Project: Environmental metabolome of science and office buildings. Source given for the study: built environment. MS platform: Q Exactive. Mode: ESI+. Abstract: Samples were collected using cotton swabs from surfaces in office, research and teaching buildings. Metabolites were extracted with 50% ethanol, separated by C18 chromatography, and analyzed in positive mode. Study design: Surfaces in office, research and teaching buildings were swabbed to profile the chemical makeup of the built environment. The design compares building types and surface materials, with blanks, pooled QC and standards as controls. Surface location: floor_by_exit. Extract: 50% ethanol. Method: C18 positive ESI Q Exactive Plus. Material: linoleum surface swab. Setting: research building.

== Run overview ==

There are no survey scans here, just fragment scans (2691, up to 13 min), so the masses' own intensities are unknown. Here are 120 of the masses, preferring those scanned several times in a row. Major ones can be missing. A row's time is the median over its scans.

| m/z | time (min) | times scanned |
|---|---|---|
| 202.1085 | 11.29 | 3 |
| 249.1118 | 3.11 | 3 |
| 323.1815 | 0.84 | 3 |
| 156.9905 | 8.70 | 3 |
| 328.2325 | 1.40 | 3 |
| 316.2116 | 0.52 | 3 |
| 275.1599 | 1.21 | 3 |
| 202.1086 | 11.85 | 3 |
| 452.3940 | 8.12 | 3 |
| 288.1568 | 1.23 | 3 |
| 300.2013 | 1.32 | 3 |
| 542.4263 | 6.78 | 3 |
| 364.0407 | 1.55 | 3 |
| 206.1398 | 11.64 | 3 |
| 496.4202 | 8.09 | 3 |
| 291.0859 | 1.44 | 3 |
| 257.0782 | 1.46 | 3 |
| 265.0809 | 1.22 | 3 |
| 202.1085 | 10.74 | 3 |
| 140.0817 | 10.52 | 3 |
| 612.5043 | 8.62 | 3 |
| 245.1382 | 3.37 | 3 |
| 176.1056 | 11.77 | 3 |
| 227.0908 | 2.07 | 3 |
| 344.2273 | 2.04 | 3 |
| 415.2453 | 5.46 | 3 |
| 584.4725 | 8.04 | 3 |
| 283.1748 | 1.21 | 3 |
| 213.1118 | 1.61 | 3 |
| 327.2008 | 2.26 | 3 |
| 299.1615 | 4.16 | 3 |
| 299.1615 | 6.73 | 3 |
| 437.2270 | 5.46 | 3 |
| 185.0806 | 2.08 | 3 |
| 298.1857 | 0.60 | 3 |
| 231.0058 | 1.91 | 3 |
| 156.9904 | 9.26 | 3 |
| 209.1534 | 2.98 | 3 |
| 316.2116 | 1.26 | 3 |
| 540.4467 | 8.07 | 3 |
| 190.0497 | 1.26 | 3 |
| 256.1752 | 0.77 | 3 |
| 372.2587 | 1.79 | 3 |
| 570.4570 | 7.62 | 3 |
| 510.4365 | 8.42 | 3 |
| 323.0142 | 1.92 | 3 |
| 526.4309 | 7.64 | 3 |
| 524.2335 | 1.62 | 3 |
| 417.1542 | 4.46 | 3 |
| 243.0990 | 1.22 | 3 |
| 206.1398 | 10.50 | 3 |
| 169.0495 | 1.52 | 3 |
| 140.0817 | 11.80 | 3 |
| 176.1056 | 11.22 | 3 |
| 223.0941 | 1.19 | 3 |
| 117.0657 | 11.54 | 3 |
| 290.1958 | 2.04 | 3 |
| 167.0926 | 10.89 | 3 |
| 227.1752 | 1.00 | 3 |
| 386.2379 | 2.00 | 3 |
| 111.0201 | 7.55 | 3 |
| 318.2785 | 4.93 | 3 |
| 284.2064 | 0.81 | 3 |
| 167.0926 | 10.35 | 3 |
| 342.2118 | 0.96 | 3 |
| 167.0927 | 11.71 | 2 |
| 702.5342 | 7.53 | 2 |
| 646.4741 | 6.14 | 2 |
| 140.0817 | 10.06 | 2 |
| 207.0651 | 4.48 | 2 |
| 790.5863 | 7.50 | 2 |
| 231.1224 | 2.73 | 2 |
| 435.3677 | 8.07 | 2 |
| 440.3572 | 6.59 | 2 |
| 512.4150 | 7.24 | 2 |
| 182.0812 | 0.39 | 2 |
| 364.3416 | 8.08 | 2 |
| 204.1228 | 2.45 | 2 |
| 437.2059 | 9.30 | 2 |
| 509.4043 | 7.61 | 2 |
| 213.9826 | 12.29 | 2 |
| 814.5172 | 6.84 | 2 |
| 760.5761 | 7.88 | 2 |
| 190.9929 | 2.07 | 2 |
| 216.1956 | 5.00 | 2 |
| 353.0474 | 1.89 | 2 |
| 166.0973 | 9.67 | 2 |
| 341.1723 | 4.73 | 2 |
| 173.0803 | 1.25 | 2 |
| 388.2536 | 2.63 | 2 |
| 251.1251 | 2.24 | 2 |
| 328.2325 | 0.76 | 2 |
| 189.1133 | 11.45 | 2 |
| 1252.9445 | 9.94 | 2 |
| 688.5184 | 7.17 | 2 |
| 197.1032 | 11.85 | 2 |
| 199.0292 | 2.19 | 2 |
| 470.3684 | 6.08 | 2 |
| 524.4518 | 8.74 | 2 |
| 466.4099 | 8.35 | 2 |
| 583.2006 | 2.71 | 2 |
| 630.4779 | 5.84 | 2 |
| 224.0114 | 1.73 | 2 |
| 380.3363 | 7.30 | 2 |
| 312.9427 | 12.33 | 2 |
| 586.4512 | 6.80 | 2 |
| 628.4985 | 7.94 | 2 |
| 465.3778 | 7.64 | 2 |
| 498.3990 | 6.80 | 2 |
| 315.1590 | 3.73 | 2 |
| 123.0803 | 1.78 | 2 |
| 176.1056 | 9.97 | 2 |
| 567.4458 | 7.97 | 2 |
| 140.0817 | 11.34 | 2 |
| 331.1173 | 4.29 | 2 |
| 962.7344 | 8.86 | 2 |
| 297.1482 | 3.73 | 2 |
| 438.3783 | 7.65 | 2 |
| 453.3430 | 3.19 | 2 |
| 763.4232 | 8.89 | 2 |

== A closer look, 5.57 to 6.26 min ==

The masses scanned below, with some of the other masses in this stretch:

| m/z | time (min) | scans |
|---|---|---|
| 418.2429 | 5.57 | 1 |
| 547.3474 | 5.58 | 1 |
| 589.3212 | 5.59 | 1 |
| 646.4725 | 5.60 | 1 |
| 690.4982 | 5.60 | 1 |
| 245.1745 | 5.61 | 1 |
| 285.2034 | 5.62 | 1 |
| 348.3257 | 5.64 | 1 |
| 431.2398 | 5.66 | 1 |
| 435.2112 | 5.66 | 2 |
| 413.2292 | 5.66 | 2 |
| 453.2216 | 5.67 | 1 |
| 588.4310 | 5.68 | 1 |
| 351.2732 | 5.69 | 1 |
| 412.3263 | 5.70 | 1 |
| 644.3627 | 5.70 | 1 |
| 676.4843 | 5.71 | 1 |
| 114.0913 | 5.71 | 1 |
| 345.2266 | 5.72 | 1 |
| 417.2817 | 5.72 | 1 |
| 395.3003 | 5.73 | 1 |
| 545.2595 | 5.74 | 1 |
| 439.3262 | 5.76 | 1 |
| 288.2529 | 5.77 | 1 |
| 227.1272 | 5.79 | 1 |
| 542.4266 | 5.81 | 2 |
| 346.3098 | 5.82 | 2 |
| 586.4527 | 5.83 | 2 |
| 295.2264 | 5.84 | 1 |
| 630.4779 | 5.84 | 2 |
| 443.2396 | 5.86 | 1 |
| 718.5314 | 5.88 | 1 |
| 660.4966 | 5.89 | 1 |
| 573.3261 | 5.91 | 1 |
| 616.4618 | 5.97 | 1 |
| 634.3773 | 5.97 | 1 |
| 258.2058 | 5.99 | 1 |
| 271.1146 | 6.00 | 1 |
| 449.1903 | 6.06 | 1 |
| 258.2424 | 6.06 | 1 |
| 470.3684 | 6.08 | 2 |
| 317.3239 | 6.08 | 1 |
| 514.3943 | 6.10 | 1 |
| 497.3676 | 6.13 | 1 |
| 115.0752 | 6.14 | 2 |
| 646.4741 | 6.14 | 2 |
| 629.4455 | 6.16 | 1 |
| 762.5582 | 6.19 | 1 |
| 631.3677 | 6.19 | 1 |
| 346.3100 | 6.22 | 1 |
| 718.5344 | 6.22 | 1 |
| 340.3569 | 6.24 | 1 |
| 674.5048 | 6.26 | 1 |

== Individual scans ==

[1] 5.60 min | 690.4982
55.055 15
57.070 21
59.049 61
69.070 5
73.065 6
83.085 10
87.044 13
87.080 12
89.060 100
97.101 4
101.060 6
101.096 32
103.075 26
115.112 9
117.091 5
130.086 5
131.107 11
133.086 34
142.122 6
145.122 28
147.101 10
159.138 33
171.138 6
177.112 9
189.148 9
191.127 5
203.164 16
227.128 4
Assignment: Ion C33H72NO13+, likely [M+NH4]+ of C33H68O13; structure open. Class: Organooxygen compounds.
Fragment ions: 203.164: C11H23O3+; 191.127: C9H19O4+; 189.148: C10H21O3+; 177.112: C8H17O4+; 171.138: C10H19O2+; 159.138: C9H19O2+; 147.101: C7H15O3+; 145.122: C8H17O2+; 131.107: C7H15O2+; 117.091: C6H13O2+; 115.112: C7H15O+; 103.075: C5H11O2+; 101.096: C6H13O+; 101.060: C5H9O2+; 89.060: C4H9O2+; 87.080: C5H11O+; 87.044: C4H7O2+; 83.085: C6H11+; 73.065: C4H9O+; 69.070: C5H9+; 59.049: C3H7O+; 57.070: C4H9+; 55.055: C4H7+

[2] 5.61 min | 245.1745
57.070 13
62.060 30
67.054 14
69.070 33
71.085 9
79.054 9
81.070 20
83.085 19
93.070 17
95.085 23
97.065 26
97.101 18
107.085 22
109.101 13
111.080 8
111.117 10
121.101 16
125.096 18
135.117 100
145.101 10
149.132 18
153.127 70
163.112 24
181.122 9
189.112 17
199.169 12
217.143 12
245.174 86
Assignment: Ion C13H25O4+, likely [M+H]+ of C13H24O4; structure open.
Fragment ions: 245.174: C13H25O4+ precursor; 217.143: C11H21O4+; 199.169: C12H23O2+; 189.112: C9H17O4+; 181.122: C11H17O2+; 163.112: C11H15O+; 153.127: C10H17O+; 149.132: C11H17+; 145.101: C11H13+; 135.117: C10H15+; 125.096: C8H13O+; 121.101: C9H13+; 111.117: C8H15+; 111.080: C7H11O+; 109.101: C8H13+; 107.085: C8H11+; 97.101: C7H13+; 97.065: C6H9O+; 95.085: C7H11+; 93.070: C7H9+; 83.085: C6H11+; 81.070: C6H9+; 79.054: C6H7+; 71.085: C5H11+; 69.070: C5H9+; 67.054: C5H7+; 57.070: C4H9+

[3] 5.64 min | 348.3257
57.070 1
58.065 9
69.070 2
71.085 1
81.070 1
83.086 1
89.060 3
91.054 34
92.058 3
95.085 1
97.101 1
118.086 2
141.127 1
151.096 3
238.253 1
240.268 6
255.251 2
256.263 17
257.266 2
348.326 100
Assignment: Ion C23H42NO+, likely [M]+ of C23H42NO; structure open. Class: Benzene and substituted derivatives.
Structure candidates for C23H42NO [M]+, most likely first: 0.08 CCCCCCCCCCCCC(O)C[N+](C)(C)Cc1ccccc1 (in silico); 0.03 CC(O)CCCCCCCCCCCC[N+](C)(C)Cc1ccccc1 (in silico); 0.89 none of these
Fragment ions: 348.326: C23H42NO+ precursor; 256.263: C16H34NO+; 240.268: C16H34N+; 91.054: C7H7+; 69.070: C5H9+; 58.065: C3H8N+

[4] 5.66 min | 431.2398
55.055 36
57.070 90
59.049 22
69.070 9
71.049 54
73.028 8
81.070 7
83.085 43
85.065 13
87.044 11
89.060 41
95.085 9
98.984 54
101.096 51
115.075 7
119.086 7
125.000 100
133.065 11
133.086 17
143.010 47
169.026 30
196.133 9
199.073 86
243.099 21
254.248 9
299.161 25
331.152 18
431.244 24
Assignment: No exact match. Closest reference: a known compound, CCCCOCCOP(=O)(OCCOCCCC)OCCOCCC(C)O ([M+H]+ 415.2455), shifted by +15.9949 (+O). Likely C18H39O9P, observed as [M+H]+. Treat the relationship as a lead only.
Fragment ions: 431.244: C18H40O9P+ precursor; 331.152: C12H28O8P+; 299.161: C12H28O6P+; 243.099: C8H20O6P+; 199.073: C6H16O5P+; 169.026: C4H10O5P+; 143.010: C2H8O5P+; 125.000: C2H6O4P+; 115.075: C6H11O2+; 101.096: C6H13O+; 98.984: H4O4P+; 89.060: C4H9O2+; 87.044: C4H7O2+; 85.065: C5H9O+; 83.085: C6H11+; 81.070: C6H9+; 71.049: C4H7O+; 69.070: C5H9+; 59.049: C3H7O+; 57.070: C4H9+; 55.055: C4H7+

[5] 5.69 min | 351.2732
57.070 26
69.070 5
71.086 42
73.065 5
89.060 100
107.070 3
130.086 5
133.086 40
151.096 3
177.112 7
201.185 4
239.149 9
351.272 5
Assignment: Ion C18H39O6+, likely [M+H]+ of C18H38O6; structure open. Class: Organooxygen compounds.
Structure candidates for C18H38O6 [M+H]+, most likely first: 0.50 3,6,9,12,15-Pentaoxatricosan-1-ol, CCCCCCCCOCCOCCOCCOCCOCCO; 0.04 CCCCCC(CC)OCCOCCOCCOCCOCCO; 0.46 none of these
Fragment ions: 351.272: C18H39O6+ precursor; 239.149: C10H23O6+; 201.185: C12H25O2+; 177.112: C8H17O4+; 89.060: C4H9O2+; 73.065: C4H9O+; 71.086: C5H11+; 69.070: C5H9+; 57.070: C4H9+

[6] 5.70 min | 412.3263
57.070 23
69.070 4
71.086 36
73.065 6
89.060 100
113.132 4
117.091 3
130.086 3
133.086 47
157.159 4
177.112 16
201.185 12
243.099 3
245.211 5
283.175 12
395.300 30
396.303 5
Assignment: Ion C20H46NO7+, likely [M+NH4]+ of C20H42O7; structure open.
Structure candidates for C20H42O7 [M+NH4]+, most likely first: 0.47 CCCCCCCCOCCOCCOCCOCCOCCOCCO; 0.04 CCCCC(CC)COCCOCCOCCOCCOCCOCCO; 0.49 none of these
Fragment ions: 395.300: C20H43O7+; 283.175: C12H27O7+; 201.185: C12H25O2+; 177.112: C8H17O4+; 89.060: C4H9O2+; 73.065: C4H9O+; 71.086: C5H11+; 57.070: C4H9+

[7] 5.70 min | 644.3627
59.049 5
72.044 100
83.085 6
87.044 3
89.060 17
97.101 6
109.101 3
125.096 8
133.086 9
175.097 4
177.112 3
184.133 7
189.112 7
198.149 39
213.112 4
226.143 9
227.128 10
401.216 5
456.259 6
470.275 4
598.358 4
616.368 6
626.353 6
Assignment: Best ion formula, uncertain: C32H54NO12+. This ion alone may not settle the call.
Fragment ions: 626.353: C32H52NO11+; 616.368: C31H54NO11+; 598.358: C31H52NO10+; 470.275: C24H40NO8+; 456.259: C23H38NO8+; 401.216: C20H33O8+; 227.128: C12H19O4+; 226.143: C12H20NO3+; 213.112: C11H17O4+; 198.149: C11H20NO2+; 189.112: C9H17O4+; 184.133: C10H18NO2+; 125.096: C8H13O+; 97.101: C7H13+; 89.060: C4H9O2+; 83.085: C6H11+; 72.044: C3H6NO+; 59.049: C3H7O+

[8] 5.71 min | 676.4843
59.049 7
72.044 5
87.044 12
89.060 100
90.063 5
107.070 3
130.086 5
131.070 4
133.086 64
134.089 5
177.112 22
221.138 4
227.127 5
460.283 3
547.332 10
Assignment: Tentatively CCCCCCCCOCCOCCOCCOCCOCCOCCOCCOCCOCCOCCOCCOCCO (C32H66O13, [M+NH4]+). Class: Organooxygen compounds.
Structure candidates for C32H66O13 [M+NH4]+, most likely first: 0.60 CCCCCCCCOCCOCCOCCOCCOCCOCCOCCOCCOCCOCCOCCOCCO; 0.40 none of these
Fragment ions: 547.332: C24H51O13+; 227.127: C12H19O4+; 177.112: C8H17O4+; 89.060: C4H9O2+; 87.044: C4H7O2+; 59.049: C3H7O+

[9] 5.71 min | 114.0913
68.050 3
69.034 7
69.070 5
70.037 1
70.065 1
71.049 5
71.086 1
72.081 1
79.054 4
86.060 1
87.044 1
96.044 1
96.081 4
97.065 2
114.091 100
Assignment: Ion formula C6H12NO+; adduct and structure open.
Fragment ions: 114.091: C6H12NO+ precursor; 97.065: C6H9O+; 96.081: C6H10N+; 86.060: C4H8NO+; 79.054: C6H7+; 72.081: C4H10N+; 71.086: C5H11+; 71.049: C4H7O+; 70.065: C4H8N+; 69.070: C5H9+; 69.034: C4H5O+; 68.050: C4H6N+

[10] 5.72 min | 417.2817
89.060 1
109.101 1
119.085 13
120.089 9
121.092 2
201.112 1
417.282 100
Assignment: Appears at about the same time as scan 6, and together they fit one molecule, C20H42O7, as [M+NH4]+ there and [M+Na]+ here. So this ion is probably C20H42NaO7+.
Fragment ions: 417.282: C20H42NaO7+ precursor; 201.112: C10H17O4+; 119.085: C9H11+; 109.101: C8H13+; 89.060: C4H9O2+

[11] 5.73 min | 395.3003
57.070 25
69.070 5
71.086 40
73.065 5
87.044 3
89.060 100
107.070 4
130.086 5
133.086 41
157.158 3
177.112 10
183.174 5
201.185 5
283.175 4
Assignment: Comes out with scan 6, and together they fit one molecule, C20H42O7, as [M+NH4]+ there and [M+H]+ here. That would make the ion C20H43O7+.
Fragment ions: 283.175: C12H27O7+; 201.185: C12H25O2+; 183.174: C12H23O+; 177.112: C8H17O4+; 107.070: C4H11O3+; 89.060: C4H9O2+; 73.065: C4H9O+; 71.086: C5H11+; 69.070: C5H9+; 57.070: C4H9+

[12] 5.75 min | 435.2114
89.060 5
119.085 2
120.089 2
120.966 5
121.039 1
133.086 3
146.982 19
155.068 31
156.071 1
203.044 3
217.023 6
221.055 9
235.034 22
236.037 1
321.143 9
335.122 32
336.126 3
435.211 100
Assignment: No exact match. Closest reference: a known compound, CCCCOCCOP(=O)(OCCOCCCC)OCCOCCC(C)O ([M+Na]+ 437.2275), shifted by -2.0157 (-H2). Likely C18H37O8P, observed as [M+Na]+. Most simply two fewer hydrogens (one more ring or double bond), position undetermined. The link is tentative.
Fragment ions: 435.211: C18H37NaO8P+ precursor; 335.122: C12H25NaO7P+; 321.143: C12H27NaO6P+; 235.034: C6H13NaO6P+; 221.055: C6H15NaO5P+; 217.023: C6H11NaO5P+; 203.044: C6H13NaO4P+; 155.068: C6H12NaO3+; 146.982: C2H5NaO4P+

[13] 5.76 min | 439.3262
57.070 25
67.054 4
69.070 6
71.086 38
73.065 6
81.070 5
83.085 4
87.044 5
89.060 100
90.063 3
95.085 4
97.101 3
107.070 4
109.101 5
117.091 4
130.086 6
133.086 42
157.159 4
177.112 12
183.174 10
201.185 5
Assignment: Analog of Laureth-5 (CCCCCCCCCCCCOCCOCCOCCOCCOCCO); mass difference +31.9898, +O2. That gives C22H46O8 ([M+H]+). The scaffold is a hypothesis.
Fragment ions: 201.185: C12H25O2+; 177.112: C8H17O4+; 117.091: C6H13O2+; 97.101: C7H13+; 89.060: C4H9O2+; 87.044: C4H7O2+; 83.085: C6H11+; 73.065: C4H9O+; 71.086: C5H11+; 69.070: C5H9+; 57.070: C4H9+

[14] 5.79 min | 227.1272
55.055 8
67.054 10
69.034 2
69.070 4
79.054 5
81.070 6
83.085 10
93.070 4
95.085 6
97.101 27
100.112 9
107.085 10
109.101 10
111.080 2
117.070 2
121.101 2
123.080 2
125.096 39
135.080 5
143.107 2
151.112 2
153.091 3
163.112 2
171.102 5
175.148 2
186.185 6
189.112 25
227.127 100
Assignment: Ion formula C12H19O4+; adduct and structure open.
Fragment ions: 227.127: C12H19O4+ precursor; 189.112: C9H17O4+; 171.102: C9H15O3+; 163.112: C11H15O+; 153.091: C9H13O2+; 151.112: C10H15O+; 143.107: C8H15O2+; 135.080: C9H11O+; 125.096: C8H13O+; 123.080: C8H11O+; 121.101: C9H13+; 117.070: C9H9+; 111.080: C7H11O+; 109.101: C8H13+; 107.085: C8H11+; 97.101: C7H13+; 95.085: C7H11+; 93.070: C7H9+; 83.085: C6H11+; 81.070: C6H9+; 79.054: C6H7+; 69.070: C5H9+; 69.034: C4H5O+; 67.054: C5H7+; 55.055: C4H7+

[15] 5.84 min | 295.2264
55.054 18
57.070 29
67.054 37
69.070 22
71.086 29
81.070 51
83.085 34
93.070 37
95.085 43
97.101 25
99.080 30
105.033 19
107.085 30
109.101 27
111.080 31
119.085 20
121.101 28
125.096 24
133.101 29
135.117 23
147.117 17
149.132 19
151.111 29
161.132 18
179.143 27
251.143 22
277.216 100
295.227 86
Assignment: Ion formula C18H31O3+; adduct and structure open.
Fragment ions: 295.227: C18H31O3+ precursor; 277.216: C18H29O2+; 179.143: C12H19O+; 161.132: C12H17+; 151.111: C10H15O+; 149.132: C11H17+; 147.117: C11H15+; 135.117: C10H15+; 125.096: C8H13O+; 121.101: C9H13+; 119.085: C9H11+; 111.080: C7H11O+; 109.101: C8H13+; 107.085: C8H11+; 105.033: C7H5O+; 99.080: C6H11O+; 97.101: C7H13+; 95.085: C7H11+; 93.070: C7H9+; 83.085: C6H11+; 81.070: C6H9+; 71.086: C5H11+; 69.070: C5H9+; 67.054: C5H7+; 57.070: C4H9+; 55.054: C4H7+

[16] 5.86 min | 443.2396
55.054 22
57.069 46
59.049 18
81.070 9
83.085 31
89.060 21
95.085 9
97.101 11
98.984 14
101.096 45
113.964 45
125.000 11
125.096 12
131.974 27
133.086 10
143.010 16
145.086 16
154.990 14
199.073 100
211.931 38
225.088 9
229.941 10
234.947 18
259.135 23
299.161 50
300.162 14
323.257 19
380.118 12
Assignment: Best ion formula, uncertain: C24H36NaO6+.
Fragment ions: 323.257: C20H35O3+; 299.161: C17H24NaO3+; 225.088: C13H14NaO2+; 199.073: C11H12NaO2+; 145.086: C7H13O3+; 143.010: C7H4NaO2+; 125.096: C8H13O+; 101.096: C6H13O+; 97.101: C7H13+; 95.085: C7H11+; 83.085: C6H11+; 81.070: C6H9+; 59.049: C3H7O+; 57.069: C4H9+; 55.054: C4H7+

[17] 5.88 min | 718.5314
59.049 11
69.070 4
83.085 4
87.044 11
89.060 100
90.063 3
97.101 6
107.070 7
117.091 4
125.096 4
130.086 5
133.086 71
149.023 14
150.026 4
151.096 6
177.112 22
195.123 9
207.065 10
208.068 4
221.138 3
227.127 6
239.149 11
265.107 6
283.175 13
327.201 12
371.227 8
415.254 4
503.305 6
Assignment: Ion C35H76NO13+, likely [M+NH4]+ of C35H72O13; structure open.
Structure candidates for C35H72O13 [M+NH4]+, most likely first: 0.49 CCCCCCCCCCCOCCOCCOCCOCCOCCOCCOCCOCCOCCOCCOCCOCCO; 0.51 none of these
Fragment ions: 503.305: C22H47O12+; 415.254: C18H39O10+; 371.227: C16H35O9+; 327.201: C14H31O8+; 283.175: C12H27O7+; 265.107: C14H17O5+; 239.149: C10H23O6+; 227.127: C12H19O4+; 207.065: C11H11O4+; 195.123: C8H19O5+; 177.112: C8H17O4+; 151.096: C6H15O4+; 149.023: C8H5O3+; 125.096: C8H13O+; 107.070: C4H11O3+; 97.101: C7H13+; 89.060: C4H9O2+; 87.044: C4H7O2+; 83.085: C6H11+; 69.070: C5H9+; 59.049: C3H7O+

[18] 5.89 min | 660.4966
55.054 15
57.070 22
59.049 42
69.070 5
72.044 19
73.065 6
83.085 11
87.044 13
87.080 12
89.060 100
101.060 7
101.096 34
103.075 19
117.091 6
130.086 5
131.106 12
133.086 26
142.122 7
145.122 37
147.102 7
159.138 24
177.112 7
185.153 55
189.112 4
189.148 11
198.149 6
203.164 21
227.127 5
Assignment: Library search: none. Formula: undetermined. Low-mass fragments fit 159.138 C9H19O2+, 147.102 C7H15O3+, 145.122 C8H17O2+, 142.122 C8H16NO+, 131.106 C7H15O2+, 117.091 C6H13O2+, 103.075 C5H11O2+, 101.096 C6H13O+, 101.060 C5H9O2+, 89.060 C4H9O2+, 87.080 C5H11O+, 87.044 C4H7O2+, 83.085 C6H11+, 73.065 C4H9O+, 72.044 C3H6NO+, 59.049 C3H7O+, 57.070 C4H9+, 55.054 C4H7+.

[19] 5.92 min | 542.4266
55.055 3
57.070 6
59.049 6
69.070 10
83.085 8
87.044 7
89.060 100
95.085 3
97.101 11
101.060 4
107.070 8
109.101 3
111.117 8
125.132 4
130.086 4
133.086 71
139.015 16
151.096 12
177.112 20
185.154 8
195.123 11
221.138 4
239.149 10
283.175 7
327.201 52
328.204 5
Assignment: Ion C27H60NO9+, likely [M+NH4]+ of C27H56O9; structure open.
Structure candidates for C27H56O9 [M+NH4]+, most likely first: 0.13 CCCCCCCCCCCOCCOCCOCCOCCOCCOCCOCCOCCO; 0.87 none of these
Fragment ions: 327.201: C14H31O8+; 283.175: C12H27O7+; 239.149: C10H23O6+; 195.123: C8H19O5+; 185.154: C11H21O2+; 177.112: C8H17O4+; 151.096: C6H15O4+; 125.132: C9H17+; 111.117: C8H15+; 107.070: C4H11O3+; 101.060: C5H9O2+; 97.101: C7H13+; 89.060: C4H9O2+; 87.044: C4H7O2+; 83.085: C6H11+; 69.070: C5H9+; 59.049: C3H7O+; 57.070: C4H9+

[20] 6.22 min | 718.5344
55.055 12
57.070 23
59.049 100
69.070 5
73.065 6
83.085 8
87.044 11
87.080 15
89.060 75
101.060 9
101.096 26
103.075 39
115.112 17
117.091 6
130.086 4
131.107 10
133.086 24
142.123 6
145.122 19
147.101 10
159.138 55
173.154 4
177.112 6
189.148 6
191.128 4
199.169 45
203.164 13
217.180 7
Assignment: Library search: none. Formula: undetermined. Low-mass fragments fit 159.138 C9H19O2+, 147.101 C7H15O3+, 145.122 C8H17O2+, 142.123 C8H16NO+, 131.107 C7H15O2+, 117.091 C6H13O2+, 115.112 C7H15O+, 103.075 C5H11O2+, 101.096 C6H13O+, 101.060 C5H9O2+, 89.060 C4H9O2+, 87.080 C5H11O+, 87.044 C4H7O2+, 83.085 C6H11+, 73.065 C4H9O+, 59.049 C3H7O+, 57.070 C4H9+, 55.055 C4H7+.

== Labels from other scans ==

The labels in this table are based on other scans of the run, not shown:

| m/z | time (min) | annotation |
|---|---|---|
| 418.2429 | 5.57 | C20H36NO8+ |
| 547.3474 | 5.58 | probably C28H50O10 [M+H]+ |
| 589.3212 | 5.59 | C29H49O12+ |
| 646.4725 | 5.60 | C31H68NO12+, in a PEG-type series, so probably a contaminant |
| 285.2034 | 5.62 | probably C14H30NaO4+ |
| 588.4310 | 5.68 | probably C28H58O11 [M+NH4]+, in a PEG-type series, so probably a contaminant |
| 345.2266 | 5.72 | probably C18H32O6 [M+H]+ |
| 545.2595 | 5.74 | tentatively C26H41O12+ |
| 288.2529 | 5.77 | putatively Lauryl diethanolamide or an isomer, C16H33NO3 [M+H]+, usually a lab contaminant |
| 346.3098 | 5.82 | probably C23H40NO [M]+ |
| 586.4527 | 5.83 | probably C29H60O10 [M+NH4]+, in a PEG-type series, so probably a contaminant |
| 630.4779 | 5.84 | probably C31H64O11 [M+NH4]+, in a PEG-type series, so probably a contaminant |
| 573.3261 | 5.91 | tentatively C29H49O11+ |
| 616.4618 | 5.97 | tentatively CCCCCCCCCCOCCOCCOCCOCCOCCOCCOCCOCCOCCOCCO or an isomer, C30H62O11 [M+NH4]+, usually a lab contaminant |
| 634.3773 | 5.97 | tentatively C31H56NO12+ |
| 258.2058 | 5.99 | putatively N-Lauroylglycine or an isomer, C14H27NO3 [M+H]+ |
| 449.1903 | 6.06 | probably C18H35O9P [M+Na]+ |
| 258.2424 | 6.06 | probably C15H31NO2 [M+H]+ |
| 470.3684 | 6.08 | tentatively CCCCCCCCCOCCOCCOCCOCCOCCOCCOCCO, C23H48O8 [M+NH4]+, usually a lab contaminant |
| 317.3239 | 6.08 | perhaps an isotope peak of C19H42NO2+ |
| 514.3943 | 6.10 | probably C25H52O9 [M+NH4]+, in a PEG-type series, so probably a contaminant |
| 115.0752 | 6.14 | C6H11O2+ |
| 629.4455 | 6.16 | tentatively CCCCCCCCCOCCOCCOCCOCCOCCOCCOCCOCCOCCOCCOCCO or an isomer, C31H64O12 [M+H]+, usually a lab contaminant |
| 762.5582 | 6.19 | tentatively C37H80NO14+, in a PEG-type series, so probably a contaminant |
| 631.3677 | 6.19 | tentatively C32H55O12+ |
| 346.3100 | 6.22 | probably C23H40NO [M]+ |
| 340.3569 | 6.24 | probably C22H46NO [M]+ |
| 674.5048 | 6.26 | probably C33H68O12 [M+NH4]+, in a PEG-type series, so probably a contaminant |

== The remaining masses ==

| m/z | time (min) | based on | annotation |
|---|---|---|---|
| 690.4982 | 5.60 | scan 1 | probably C33H68O13 [M+NH4]+ |
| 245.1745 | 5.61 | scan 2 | probably C13H24O4 [M+H]+ |
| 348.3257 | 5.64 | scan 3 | probably C23H42NO [M]+ |
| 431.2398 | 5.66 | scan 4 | probably C18H39O9P [M+H]+ |
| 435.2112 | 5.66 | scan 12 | probably C18H37O8P [M+Na]+ |
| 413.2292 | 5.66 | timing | probably [M+H-H2O]+ of the molecule that gives 431.2398 (C18H39O9P) |
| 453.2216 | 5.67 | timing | probably [M+Na]+ of the molecule that gives 431.2398 (C18H39O9P) |
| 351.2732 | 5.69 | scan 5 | probably C18H38O6 [M+H]+, in a PEG-type series, so probably a contaminant |
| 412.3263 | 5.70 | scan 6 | probably C20H42O7 [M+NH4]+, in a PEG-type series, so probably a contaminant |
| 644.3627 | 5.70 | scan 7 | tentatively C32H54NO12+ |
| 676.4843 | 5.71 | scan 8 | tentatively CCCCCCCCOCCOCCOCCOCCOCCOCCOCCOCCOCCOCCOCCOCCO, C32H66O13 [M+NH4]+, usually a lab contaminant |
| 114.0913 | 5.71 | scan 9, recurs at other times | C6H12NO+ (perhaps background, or a peak's tail) |
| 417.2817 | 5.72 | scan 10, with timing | probably [M+Na]+ of the molecule that gives 412.3263 (C20H42O7), in a PEG-type series, so probably a contaminant |
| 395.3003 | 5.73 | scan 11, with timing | probably [M+H]+ of the molecule that gives 412.3263 (C20H42O7), in a PEG-type series, so probably a contaminant |
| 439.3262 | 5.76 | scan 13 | probably C22H46O8 [M+H]+, in a PEG-type series, so probably a contaminant |
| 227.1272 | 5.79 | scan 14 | C12H19O4+ |
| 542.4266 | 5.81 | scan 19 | probably C27H56O9 [M+NH4]+, in a PEG-type series, so probably a contaminant |
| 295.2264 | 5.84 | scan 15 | C18H31O3+ |
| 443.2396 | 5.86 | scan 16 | tentatively C24H36NaO6+ |
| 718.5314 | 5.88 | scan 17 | probably C35H72O13 [M+NH4]+, in a PEG-type series, so probably a contaminant |
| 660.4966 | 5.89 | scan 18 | unassigned |
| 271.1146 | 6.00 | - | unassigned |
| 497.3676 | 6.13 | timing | probably [M+H]+ of the molecule that gives 514.3943 (C25H52O9), in a PEG-type series, so probably a contaminant |
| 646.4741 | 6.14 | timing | probably [M+NH4]+ of the molecule that gives 629.4455 (tentatively CCCCCCCCCOCCOCCOCCOCCOCCOCCOCCOCCOCCOCCOCCO or an isomer), usually a lab contaminant |
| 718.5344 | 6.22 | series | likely a PEG-type polymer or detergent, in a series 44.026 Da apart in neutral mass |

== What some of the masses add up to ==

- At 5.66 min, 3 masses probably come from one molecule, C18H39O9P: 431.2398 [M+H]+, 453.2216 [M+Na]+ and 413.2292 [M+H-H2O]+.
- At 5.70 min, 3 masses probably come from one molecule, C20H42O7, in a PEG-type series, so probably a contaminant: 412.3263 [M+NH4]+, 395.3003 [M+H]+ and 417.2817 [M+Na]+.
- At 6.10 min, 2 masses probably come from one molecule, C25H52O9, in a PEG-type series, so probably a contaminant: 514.3943 [M+NH4]+ and 497.3676 [M+H]+.
- At 6.16 min, 2 masses probably come from one molecule, tentatively CCCCCCCCCOCCOCCOCCOCCOCCOCCOCCOCCOCCOCCOCCO or an isomer (C31H64O12), usually a lab contaminant: 629.4455 [M+H]+ and 646.4741 [M+NH4]+.